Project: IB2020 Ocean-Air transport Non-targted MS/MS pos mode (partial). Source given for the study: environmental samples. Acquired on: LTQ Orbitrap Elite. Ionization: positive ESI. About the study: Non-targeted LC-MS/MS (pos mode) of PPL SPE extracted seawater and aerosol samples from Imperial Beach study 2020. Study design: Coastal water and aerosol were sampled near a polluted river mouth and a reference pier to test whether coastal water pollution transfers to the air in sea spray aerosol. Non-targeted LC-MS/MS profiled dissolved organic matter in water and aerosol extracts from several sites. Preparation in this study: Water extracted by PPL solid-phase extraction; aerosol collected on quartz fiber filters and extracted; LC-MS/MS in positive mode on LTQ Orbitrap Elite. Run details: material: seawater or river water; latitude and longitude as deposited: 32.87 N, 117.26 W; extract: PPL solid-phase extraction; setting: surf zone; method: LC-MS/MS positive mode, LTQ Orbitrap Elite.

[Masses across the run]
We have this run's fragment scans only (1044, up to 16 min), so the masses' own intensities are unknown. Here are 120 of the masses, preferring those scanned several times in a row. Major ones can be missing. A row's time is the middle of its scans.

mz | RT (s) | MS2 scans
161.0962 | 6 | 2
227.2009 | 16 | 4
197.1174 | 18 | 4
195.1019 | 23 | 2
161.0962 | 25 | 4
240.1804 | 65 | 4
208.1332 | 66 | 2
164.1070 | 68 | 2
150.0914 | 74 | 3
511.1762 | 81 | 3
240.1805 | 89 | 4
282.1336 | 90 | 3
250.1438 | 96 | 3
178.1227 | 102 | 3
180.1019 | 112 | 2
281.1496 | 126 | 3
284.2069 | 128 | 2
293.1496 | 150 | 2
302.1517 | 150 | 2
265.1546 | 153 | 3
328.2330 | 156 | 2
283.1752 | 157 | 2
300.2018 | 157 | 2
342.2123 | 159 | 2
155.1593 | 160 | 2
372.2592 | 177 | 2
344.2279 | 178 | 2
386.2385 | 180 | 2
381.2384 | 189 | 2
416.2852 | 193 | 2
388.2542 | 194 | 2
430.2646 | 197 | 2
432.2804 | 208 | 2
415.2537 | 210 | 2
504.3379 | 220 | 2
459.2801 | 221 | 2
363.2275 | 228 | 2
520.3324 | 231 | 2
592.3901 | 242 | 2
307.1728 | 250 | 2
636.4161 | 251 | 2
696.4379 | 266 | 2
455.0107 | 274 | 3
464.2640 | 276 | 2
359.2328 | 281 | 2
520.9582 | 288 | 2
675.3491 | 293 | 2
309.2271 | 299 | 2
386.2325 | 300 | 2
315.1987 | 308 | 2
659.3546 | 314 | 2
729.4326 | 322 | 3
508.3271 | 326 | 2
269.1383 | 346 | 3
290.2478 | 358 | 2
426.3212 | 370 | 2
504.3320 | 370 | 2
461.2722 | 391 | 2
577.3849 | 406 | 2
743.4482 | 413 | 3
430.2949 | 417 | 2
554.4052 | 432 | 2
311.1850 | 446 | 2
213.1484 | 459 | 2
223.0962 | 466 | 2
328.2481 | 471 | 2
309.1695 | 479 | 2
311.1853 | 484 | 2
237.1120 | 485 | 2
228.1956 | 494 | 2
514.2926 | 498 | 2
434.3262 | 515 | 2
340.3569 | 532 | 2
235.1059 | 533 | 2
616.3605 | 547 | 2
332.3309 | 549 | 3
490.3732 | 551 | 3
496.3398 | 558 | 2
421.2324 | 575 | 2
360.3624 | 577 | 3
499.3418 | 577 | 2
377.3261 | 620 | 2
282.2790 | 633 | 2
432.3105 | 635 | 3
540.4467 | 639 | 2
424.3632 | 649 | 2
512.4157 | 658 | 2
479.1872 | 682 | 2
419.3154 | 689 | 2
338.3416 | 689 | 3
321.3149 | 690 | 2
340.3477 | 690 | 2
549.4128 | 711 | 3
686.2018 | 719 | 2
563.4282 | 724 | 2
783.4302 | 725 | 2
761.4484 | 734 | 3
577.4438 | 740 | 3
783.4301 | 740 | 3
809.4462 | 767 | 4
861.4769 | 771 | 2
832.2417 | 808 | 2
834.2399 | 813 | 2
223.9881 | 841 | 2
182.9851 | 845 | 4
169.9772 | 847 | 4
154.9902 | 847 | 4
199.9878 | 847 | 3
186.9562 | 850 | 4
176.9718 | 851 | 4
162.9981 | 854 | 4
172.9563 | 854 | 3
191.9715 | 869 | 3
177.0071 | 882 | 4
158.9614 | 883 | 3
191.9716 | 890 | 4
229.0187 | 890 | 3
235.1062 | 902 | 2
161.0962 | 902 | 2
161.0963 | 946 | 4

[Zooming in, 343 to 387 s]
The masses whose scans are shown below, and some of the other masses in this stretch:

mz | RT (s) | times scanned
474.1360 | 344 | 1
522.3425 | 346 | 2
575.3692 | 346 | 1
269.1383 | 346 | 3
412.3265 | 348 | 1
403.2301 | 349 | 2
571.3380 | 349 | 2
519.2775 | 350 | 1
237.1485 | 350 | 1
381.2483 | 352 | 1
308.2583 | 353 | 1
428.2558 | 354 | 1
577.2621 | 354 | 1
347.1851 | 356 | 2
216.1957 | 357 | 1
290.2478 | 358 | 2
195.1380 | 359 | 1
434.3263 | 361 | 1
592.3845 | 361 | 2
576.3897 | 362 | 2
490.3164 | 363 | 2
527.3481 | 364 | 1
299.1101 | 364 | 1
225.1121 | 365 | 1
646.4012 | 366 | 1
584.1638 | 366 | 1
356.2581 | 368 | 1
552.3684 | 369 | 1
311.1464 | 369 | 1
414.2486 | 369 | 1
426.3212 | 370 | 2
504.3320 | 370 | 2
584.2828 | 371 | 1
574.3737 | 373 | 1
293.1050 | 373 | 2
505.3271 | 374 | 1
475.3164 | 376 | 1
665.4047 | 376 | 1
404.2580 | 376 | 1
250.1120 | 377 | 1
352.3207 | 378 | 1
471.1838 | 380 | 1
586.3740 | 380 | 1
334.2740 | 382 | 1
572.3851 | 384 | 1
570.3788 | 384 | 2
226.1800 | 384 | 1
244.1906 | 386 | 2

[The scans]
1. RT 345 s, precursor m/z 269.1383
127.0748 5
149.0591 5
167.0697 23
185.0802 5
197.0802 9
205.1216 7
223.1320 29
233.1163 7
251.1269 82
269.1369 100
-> The ion is C14H21O5+.
Peaks: 269.1369 C14H21O5+ precursor; 251.1269 C14H19O4+ (H2O lost); 233.1163 C14H17O3+ (2 H2O lost); 223.1320 C13H19O3+ (CH2O2 lost); 205.1216 C13H17O2+ (CH2O2 + H2O lost); 197.0802 C10H13O4+ (C4H8O lost); 185.0802 C9H13O4+ (C5H8O lost); 167.0697 C9H11O3+; 149.0591 C9H9O2+; 127.0748 C7H11O2+

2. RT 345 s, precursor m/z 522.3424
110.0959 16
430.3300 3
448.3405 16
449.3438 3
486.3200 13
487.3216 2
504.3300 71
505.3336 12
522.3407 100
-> Best ion formula, uncertain: C29H48NO7+.
Peaks: 522.3407 C29H48NO7+ precursor; 504.3300 C29H46NO6+ (H2O lost); 486.3200 C29H44NO5+ (2 H2O lost); 448.3405 C27H46NO4+ (C2H2O3 lost); 110.0959 C7H12N+

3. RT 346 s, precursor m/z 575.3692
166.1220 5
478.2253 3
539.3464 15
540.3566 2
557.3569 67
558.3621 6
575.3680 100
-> Best ion formula, uncertain: C32H51N2O7+.
Peaks: 575.3680 C32H51N2O7+ precursor; 557.3569 C32H49N2O6+ (H2O lost); 539.3464 C32H47N2O5+ (2 H2O lost); 166.1220 C10H16NO+

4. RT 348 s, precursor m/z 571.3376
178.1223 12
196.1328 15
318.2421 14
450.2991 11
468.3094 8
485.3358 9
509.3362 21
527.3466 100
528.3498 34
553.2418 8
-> Mass differences fit CO2 to 527.3466.

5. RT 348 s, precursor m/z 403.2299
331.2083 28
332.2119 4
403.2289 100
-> C18H36NaO8+; most likely C18H36O8 as [M+Na]+. No structure assigned.
Peaks: 403.2289 C18H36NaO8+ precursor; 331.2083 C15H32NaO6+ (C3H4O2 lost)

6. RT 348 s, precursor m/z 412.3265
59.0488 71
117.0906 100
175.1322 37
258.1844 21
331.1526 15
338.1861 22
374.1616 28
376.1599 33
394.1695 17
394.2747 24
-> Best ion formula, uncertain: C20H46NO7+.
Peaks: 175.1322 C9H19O3+; 117.0906 C6H13O2+; 59.0488 C3H7O+

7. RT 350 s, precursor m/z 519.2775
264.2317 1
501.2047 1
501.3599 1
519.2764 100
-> Best ion formula, uncertain: C23H44NaO11+. Another ion of the same compound would help confirm this.

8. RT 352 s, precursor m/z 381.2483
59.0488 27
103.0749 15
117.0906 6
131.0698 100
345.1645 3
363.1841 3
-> Appears at about the same time as scan 5, and together they fit one molecule, C18H36O8, as [M+Na]+ there and [M+H]+ here. The ion is then C18H37O8+.
Peaks: 131.0698 C6H11O3+; 117.0906 C6H13O2+; 103.0749 C5H11O2+; 59.0488 C3H7O+
Ranked candidates for C18H36O8 [M+H]+: CC(O)COC(C)COC(C)COC(C)COC(C)COC(C)C(=O)O (in silico): 18%; CC(O)COC(C)COC(C)COC(C)C(=O)OC(C)COC(C)CO: 5%; CC(O)COC(C)COC(C)COC(C)COC(C)COCCC(=O)O: 3%; something else: 74%

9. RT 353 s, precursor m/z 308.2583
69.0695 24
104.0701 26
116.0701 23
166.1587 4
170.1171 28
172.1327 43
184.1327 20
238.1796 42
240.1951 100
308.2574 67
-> The ion is C19H34NO2+.
Peaks: 308.2574 C19H34NO2+ precursor; 240.1951 C14H26NO2+ (C5H8 lost); 238.1796 C14H24NO2+ (C5H10 lost); 184.1327 C10H18NO2+; 172.1327 C9H18NO2+; 170.1171 C9H16NO2+; 166.1587 C11H20N+; 116.0701 C5H10NO2+; 104.0701 C4H10NO2+; 69.0695 C5H9+

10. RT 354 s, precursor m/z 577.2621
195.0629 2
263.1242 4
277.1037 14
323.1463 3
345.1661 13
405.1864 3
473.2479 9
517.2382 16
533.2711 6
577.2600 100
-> C28H42NaO11+; most likely C28H42O11 as [M+Na]+. No structure assigned.
Peaks: 577.2600 C28H42NaO11+ precursor; 533.2711 C27H42NaO9+ (CO2 lost); 517.2382 C26H38NaO9+ (C2H4O2 lost); 473.2479 C25H38NaO7+; 405.1864 C20H30NaO7+; 345.1661 C18H26NaO5+; 323.1463 C15H24NaO6+; 277.1037 C13H18NaO5+; 263.1242 C13H20NaO4+; 195.0629 C8H12NaO4+

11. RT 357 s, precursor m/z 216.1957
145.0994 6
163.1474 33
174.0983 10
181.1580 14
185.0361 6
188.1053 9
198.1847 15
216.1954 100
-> The ion is C12H26NO2+.
Peaks: 216.1954 C12H26NO2+ precursor; 198.1847 C12H24NO+ (H2O lost); 181.1580 C12H21O+ (H2O + NH3 lost); 163.1474 C12H19+ (2 H2O + NH3 lost)

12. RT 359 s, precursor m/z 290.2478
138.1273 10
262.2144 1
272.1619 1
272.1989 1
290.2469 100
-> C19H32NO+; most likely C19H31NO as [M+H]+. No structure assigned.
Peaks: 290.2469 C19H32NO+ precursor; 138.1273 C9H16N+

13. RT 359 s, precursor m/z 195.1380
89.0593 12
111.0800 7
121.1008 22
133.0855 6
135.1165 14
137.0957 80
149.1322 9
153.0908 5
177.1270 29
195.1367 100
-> The ion is C12H19O2+.
Peaks: 195.1367 C12H19O2+ precursor; 177.1270 C12H17O+ (H2O lost); 153.0908 C9H13O2+ (C3H6 lost); 149.1322 C11H17+ (CH2O2 lost); 137.0957 C9H13O+ (C3H6O lost); 135.1165 C10H15+ (C2H4O2 lost); 121.1008 C9H13+ (C3H6O2 lost); 111.0800 C7H11O+ (C5H8O lost)

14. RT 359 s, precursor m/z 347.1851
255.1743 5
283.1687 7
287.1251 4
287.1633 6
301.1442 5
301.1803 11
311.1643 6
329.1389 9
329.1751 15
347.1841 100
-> C20H27O5+; most likely C20H26O5 as [M+H]+. No structure assigned.

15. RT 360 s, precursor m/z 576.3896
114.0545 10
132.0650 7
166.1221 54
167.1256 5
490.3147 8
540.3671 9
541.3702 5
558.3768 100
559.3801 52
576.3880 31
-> Best ion formula, uncertain: C33H54NO7+.
Peaks: 576.3880 C33H54NO7+ precursor; 558.3768 C33H52NO6+ (H2O lost); 540.3671 C33H50NO5+ (2 H2O lost); 490.3147 C28H44NO6+ (C5H10O lost); 166.1221 C10H16NO+; 132.0650 C5H10NO3+; 114.0545 C5H8NO2+

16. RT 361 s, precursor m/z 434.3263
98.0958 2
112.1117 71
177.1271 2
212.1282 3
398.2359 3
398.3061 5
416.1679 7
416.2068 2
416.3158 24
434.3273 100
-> The ion is C26H44NO4+. This scan alone may not settle the call.
Peaks: 434.3273 C26H44NO4+ precursor; 212.1282 C11H18NO3+; 112.1117 C7H14N+

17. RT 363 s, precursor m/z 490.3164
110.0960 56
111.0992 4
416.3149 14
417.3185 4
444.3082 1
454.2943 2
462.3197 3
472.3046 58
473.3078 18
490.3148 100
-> Best ion formula, uncertain: C28H44NO6+.
Peaks: 490.3148 C28H44NO6+ precursor; 472.3046 C28H42NO5+ (H2O lost); 462.3197 C27H44NO5+ (CO lost); 454.2943 C28H40NO4+ (2 H2O lost); 416.3149 C26H42NO3+ (C2H2O3 lost); 110.0960 C7H12N+
Ranked candidates for C28H43NO6 [M+H]+: Borrelidin, CC1CC(C)CC(C)C(O)C(C#N)=CC=CCC(C2CCCC2C(=O)O)OC(=O)CC(O)C(C)C1: 18%; something else: 82%

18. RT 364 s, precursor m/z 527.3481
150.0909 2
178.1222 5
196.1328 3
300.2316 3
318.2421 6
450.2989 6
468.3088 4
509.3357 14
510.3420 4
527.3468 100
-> The ion is C31H47N2O5+.
Peaks: 527.3468 C31H47N2O5+ precursor; 510.3420 C31H46N2O4+•; 509.3357 C31H45N2O4+ (H2O lost); 468.3088 C29H42NO4+ (C2H5NO lost); 450.2989 C29H40NO3+ (C2H7NO2 lost); 318.2421 C20H32NO2+; 300.2316 C20H30NO+; 196.1328 C11H18NO2+; 178.1222 C11H16NO+; 150.0909 C9H12NO+

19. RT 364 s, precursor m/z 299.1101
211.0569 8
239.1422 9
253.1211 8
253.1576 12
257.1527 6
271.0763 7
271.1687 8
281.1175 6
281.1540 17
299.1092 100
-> Probably not a sample metabolite as such: calcium adduct ion, CaC12H23N2O2S+.

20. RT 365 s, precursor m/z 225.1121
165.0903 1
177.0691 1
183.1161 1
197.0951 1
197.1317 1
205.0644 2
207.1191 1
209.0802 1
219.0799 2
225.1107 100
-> Mass differences fit C2H4O2 to 165.0903.

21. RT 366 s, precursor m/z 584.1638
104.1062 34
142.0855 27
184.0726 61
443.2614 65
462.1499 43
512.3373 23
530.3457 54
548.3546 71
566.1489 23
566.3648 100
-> Low-mass fragments fit 142.0855 C7H12NO2+, 104.1062 C5H14NO+. Commonly read as 104.1062 (choline), though other structures fit.

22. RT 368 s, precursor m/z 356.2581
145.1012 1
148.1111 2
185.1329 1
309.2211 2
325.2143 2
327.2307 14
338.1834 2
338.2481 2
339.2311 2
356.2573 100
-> C23H34NO2+; most likely C23H33NO2 as [M+H]+. No structure assigned.
Peaks: 356.2573 C23H34NO2+ precursor; 339.2311 C23H31O2+ (NH3 lost); 327.2307 C22H31O2+ (CH3N lost); 325.2143 C22H29O2+ (CH5N lost); 309.2211 C22H29O+ (CH5NO lost); 148.1111 C10H14N+; 145.1012 C11H13+

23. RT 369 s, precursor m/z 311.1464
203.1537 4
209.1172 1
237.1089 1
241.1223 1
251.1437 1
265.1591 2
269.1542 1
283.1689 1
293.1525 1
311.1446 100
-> Best ion formula, uncertain: C14H24NaO6+. Another ion of the same compound would help confirm this.

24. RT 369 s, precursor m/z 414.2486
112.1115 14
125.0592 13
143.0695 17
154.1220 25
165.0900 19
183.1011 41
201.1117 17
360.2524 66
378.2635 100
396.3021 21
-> Best ion formula, uncertain: C21H36NO7+. This scan alone may not settle the call.

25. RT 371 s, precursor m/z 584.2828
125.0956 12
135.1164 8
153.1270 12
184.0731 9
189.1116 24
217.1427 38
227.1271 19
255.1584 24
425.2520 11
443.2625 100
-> The ion is C25H47NO12P+. Class: Glycerophospholipids.
Peaks: 443.2625 C23H39O8+; 425.2520 C23H37O7+; 255.1584 C14H23O4+; 227.1271 C12H19O4+; 217.1427 C11H21O4+; 189.1116 C9H17O4+; 184.0731 C5H15NO4P+; 153.1270 C10H17O+; 135.1164 C10H15+; 125.0956 C8H13O+

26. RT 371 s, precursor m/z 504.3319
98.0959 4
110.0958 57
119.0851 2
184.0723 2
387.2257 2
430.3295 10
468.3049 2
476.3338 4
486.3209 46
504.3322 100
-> The ion is C29H46NO6+.
Peaks: 504.3322 C29H46NO6+ precursor; 486.3209 C29H44NO5+ (H2O lost); 476.3338 C28H46NO5+ (CO lost); 430.3295 C27H44NO3+ (C2H2O3 lost); 110.0958 C7H12N+; 98.0959 C6H12N+

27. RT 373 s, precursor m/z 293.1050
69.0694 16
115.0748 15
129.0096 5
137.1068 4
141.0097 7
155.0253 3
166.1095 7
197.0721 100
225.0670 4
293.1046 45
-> C15H17ClN2O2, seen as [M+H]+. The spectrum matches Climbazole, C(Oc1ccc(Cl)cc1)(C(=O)C(C)(C)C)n1ccnc1 (MSI level 2). (Phenol ethers).
Peaks: 293.1046 C15H18ClN2O2+ precursor; 225.0670 C12H14ClO2+ (C3H4N2 lost); 197.0721 C11H14ClO+ (C4H4N2O lost); 155.0253 C8H8ClO+; 141.0097 C7H6ClO+; 137.1068 C8H13N2+; 129.0096 C6H6ClO+; 115.0748 C6H11O2+; 69.0694 C5H9+

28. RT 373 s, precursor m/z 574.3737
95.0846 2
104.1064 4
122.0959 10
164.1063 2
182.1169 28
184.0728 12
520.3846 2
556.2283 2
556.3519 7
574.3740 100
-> Low-mass fragments fit 164.1063 C10H14NO+, 122.0959 C8H12N+, 104.1064 C5H14NO+, 95.0846 C7H11+.

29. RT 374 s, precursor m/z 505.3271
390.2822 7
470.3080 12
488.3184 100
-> The ion is C28H45N2O6+. This scan alone may not settle the call. Some main peaks are unassigned, so the spectrum may be mixed.

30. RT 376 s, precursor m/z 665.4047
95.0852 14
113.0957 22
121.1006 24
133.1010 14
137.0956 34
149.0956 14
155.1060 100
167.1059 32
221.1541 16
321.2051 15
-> Low-mass fragments fit 155.1060 C9H15O2+, 149.0956 C10H13O+, 137.0956 C9H13O+, 133.1010 C10H13+, 121.1006 C9H13+, 113.0957 C7H13O+, 95.0852 C7H11+.

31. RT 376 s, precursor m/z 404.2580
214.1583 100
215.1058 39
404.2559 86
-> Best ion formula, uncertain: C27H34NO2+.
Peaks: 404.2559 C27H34NO2+ precursor; 215.1058 C14H15O2+; 214.1583 C15H20N+

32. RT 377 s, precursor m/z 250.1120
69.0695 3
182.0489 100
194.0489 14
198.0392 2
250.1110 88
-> [M+H]+ of C11H15N5S, probably N-(3-methylbut-2-enyl)-2-methylsulfanyl-7H-purin-6-amine, CSc1nc(NCC=C(C)C)c2[nH]cnc2n1. Class: Imidazopyrimidines.
Peaks: 250.1110 C11H16N5S+ precursor; 194.0489 C7H8N5S+ (C4H8 lost); 182.0489 C6H8N5S+ (C5H8 lost)
Ranked candidates for C11H15N5S [M+H]+: N-(3-methylbut-2-enyl)-2-methylsulfanyl-7H-purin-6-amine, CSc1nc(NCC=C(C)C)c2[nH]cnc2n1: 74%; something else: 26%

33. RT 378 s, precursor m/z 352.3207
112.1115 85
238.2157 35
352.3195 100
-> The ion is C22H42NO2+.
Peaks: 352.3195 C22H42NO2+ precursor; 238.2157 C15H28NO+; 112.1115 C7H14N+

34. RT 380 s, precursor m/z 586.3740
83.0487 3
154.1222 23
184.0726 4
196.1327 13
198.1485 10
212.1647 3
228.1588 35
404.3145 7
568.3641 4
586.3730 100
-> C34H52NO7+ fits the precursor's mass; [M+H]+ of C34H51NO7. Structure not assigned.
Peaks: 586.3730 C34H52NO7+ precursor; 404.3145 C25H42NO3+; 228.1588 C12H22NO3+; 198.1485 C11H20NO2+; 196.1327 C11H18NO2+; 154.1222 C9H16NO+; 83.0487 C5H7O+

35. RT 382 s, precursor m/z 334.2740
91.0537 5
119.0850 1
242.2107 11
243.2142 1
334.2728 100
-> C21H36NO2+; most likely C21H36NO2 as [M]+. No structure assigned.
Peaks: 334.2728 C21H36NO2+ precursor; 242.2107 C14H28NO2+ (C7H8 lost); 119.0850 C9H11+; 91.0537 C7H7+
Ranked candidates for C21H36NO2 [M]+: C[N+](C)(CCCCCCCCCCCC(=O)O)Cc1ccccc1 (in silico): 15%; benzyl-(2-decoxy-2-oxoethyl)-dimethylazanium, CCCCCCCCCCOC(=O)C[N+](C)(C)Cc1ccccc1: 5%; something else: 80%

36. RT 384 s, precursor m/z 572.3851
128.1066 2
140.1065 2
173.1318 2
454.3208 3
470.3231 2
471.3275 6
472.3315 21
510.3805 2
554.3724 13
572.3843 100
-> Best ion formula, uncertain: C34H52NO6+. What was isolated is the M+2 isotope of that ion.

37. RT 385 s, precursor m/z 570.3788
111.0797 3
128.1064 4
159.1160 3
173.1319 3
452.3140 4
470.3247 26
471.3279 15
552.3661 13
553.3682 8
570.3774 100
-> The ion is C34H52NO6+.
Peaks: 570.3774 C34H52NO6+ precursor; 552.3661 C34H50NO5+ (H2O lost); 470.3247 C29H44NO4+; 452.3140 C29H42NO3+; 173.1319 C13H17+; 159.1160 C12H15+; 128.1064 C7H14NO+; 111.0797 C7H11O+

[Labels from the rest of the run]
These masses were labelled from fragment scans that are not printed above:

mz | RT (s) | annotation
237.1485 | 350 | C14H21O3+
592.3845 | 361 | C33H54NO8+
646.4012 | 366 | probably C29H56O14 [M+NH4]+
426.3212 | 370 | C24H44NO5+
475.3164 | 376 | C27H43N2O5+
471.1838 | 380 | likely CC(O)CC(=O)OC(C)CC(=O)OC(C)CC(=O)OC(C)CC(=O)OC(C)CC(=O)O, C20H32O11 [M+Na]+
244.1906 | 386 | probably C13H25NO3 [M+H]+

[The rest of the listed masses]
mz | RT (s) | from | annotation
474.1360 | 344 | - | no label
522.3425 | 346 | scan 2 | tentatively C29H48NO7+
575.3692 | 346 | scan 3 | tentatively C32H51N2O7+
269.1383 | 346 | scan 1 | C14H21O5+
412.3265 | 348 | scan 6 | tentatively C20H46NO7+
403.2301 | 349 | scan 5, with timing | probably [M+Na]+ of the molecule that gives 381.2483 (C18H36O8)
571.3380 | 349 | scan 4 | no label
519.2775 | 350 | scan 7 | tentatively C23H44NaO11+
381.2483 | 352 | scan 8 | probably C18H36O8 [M+H]+
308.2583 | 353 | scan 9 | C19H34NO2+
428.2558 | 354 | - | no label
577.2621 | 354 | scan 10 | probably C28H42O11 [M+Na]+
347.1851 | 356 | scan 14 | probably C20H26O5 [M+H]+
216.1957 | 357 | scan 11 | C12H26NO2+
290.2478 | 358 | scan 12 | probably C19H31NO [M+H]+
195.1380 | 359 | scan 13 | C12H19O2+
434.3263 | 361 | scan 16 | probably C26H44NO4+
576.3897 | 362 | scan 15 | tentatively C33H54NO7+
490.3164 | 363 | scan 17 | tentatively C28H44NO6+
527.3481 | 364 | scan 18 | C31H47N2O5+
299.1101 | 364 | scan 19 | probably a calcium adduct ion
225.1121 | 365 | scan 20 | no label
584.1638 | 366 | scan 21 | no label
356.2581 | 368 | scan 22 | probably C23H33NO2 [M+H]+
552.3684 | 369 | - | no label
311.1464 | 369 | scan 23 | tentatively C14H24NaO6+
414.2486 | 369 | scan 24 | tentatively C21H36NO7+
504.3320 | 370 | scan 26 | C29H46NO6+
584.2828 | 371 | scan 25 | C25H47NO12P+
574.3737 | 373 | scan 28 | no label
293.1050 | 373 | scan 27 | putatively Climbazole, C15H17ClN2O2 [M+H]+
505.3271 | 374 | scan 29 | probably C28H45N2O6+ (the spectrum may be mixed)
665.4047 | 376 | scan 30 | no label
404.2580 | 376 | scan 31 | tentatively C27H34NO2+
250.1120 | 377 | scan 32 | likely N-(3-methylbut-2-enyl)-2-methylsulfanyl-7H-purin-6-amine, C11H15N5S [M+H]+
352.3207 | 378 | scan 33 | C22H42NO2+
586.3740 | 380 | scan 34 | probably C34H51NO7 [M+H]+
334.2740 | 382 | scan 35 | probably C21H36NO2 [M]+
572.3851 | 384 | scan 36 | perhaps an isotope peak of C34H52NO6+
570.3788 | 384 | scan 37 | C34H52NO6+
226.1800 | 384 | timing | probably [M+H-H2O]+ of the molecule that gives 244.1906 (C13H25NO3)

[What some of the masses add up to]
- At 352 s, 2 masses probably come from one molecule, C18H36O8: 381.2483 [M+H]+ and 403.2301 [M+Na]+.
- At 386 s, 2 masses probably come from one molecule, C13H25NO3: 244.1906 [M+H]+ and 226.1800 [M+H-H2O]+.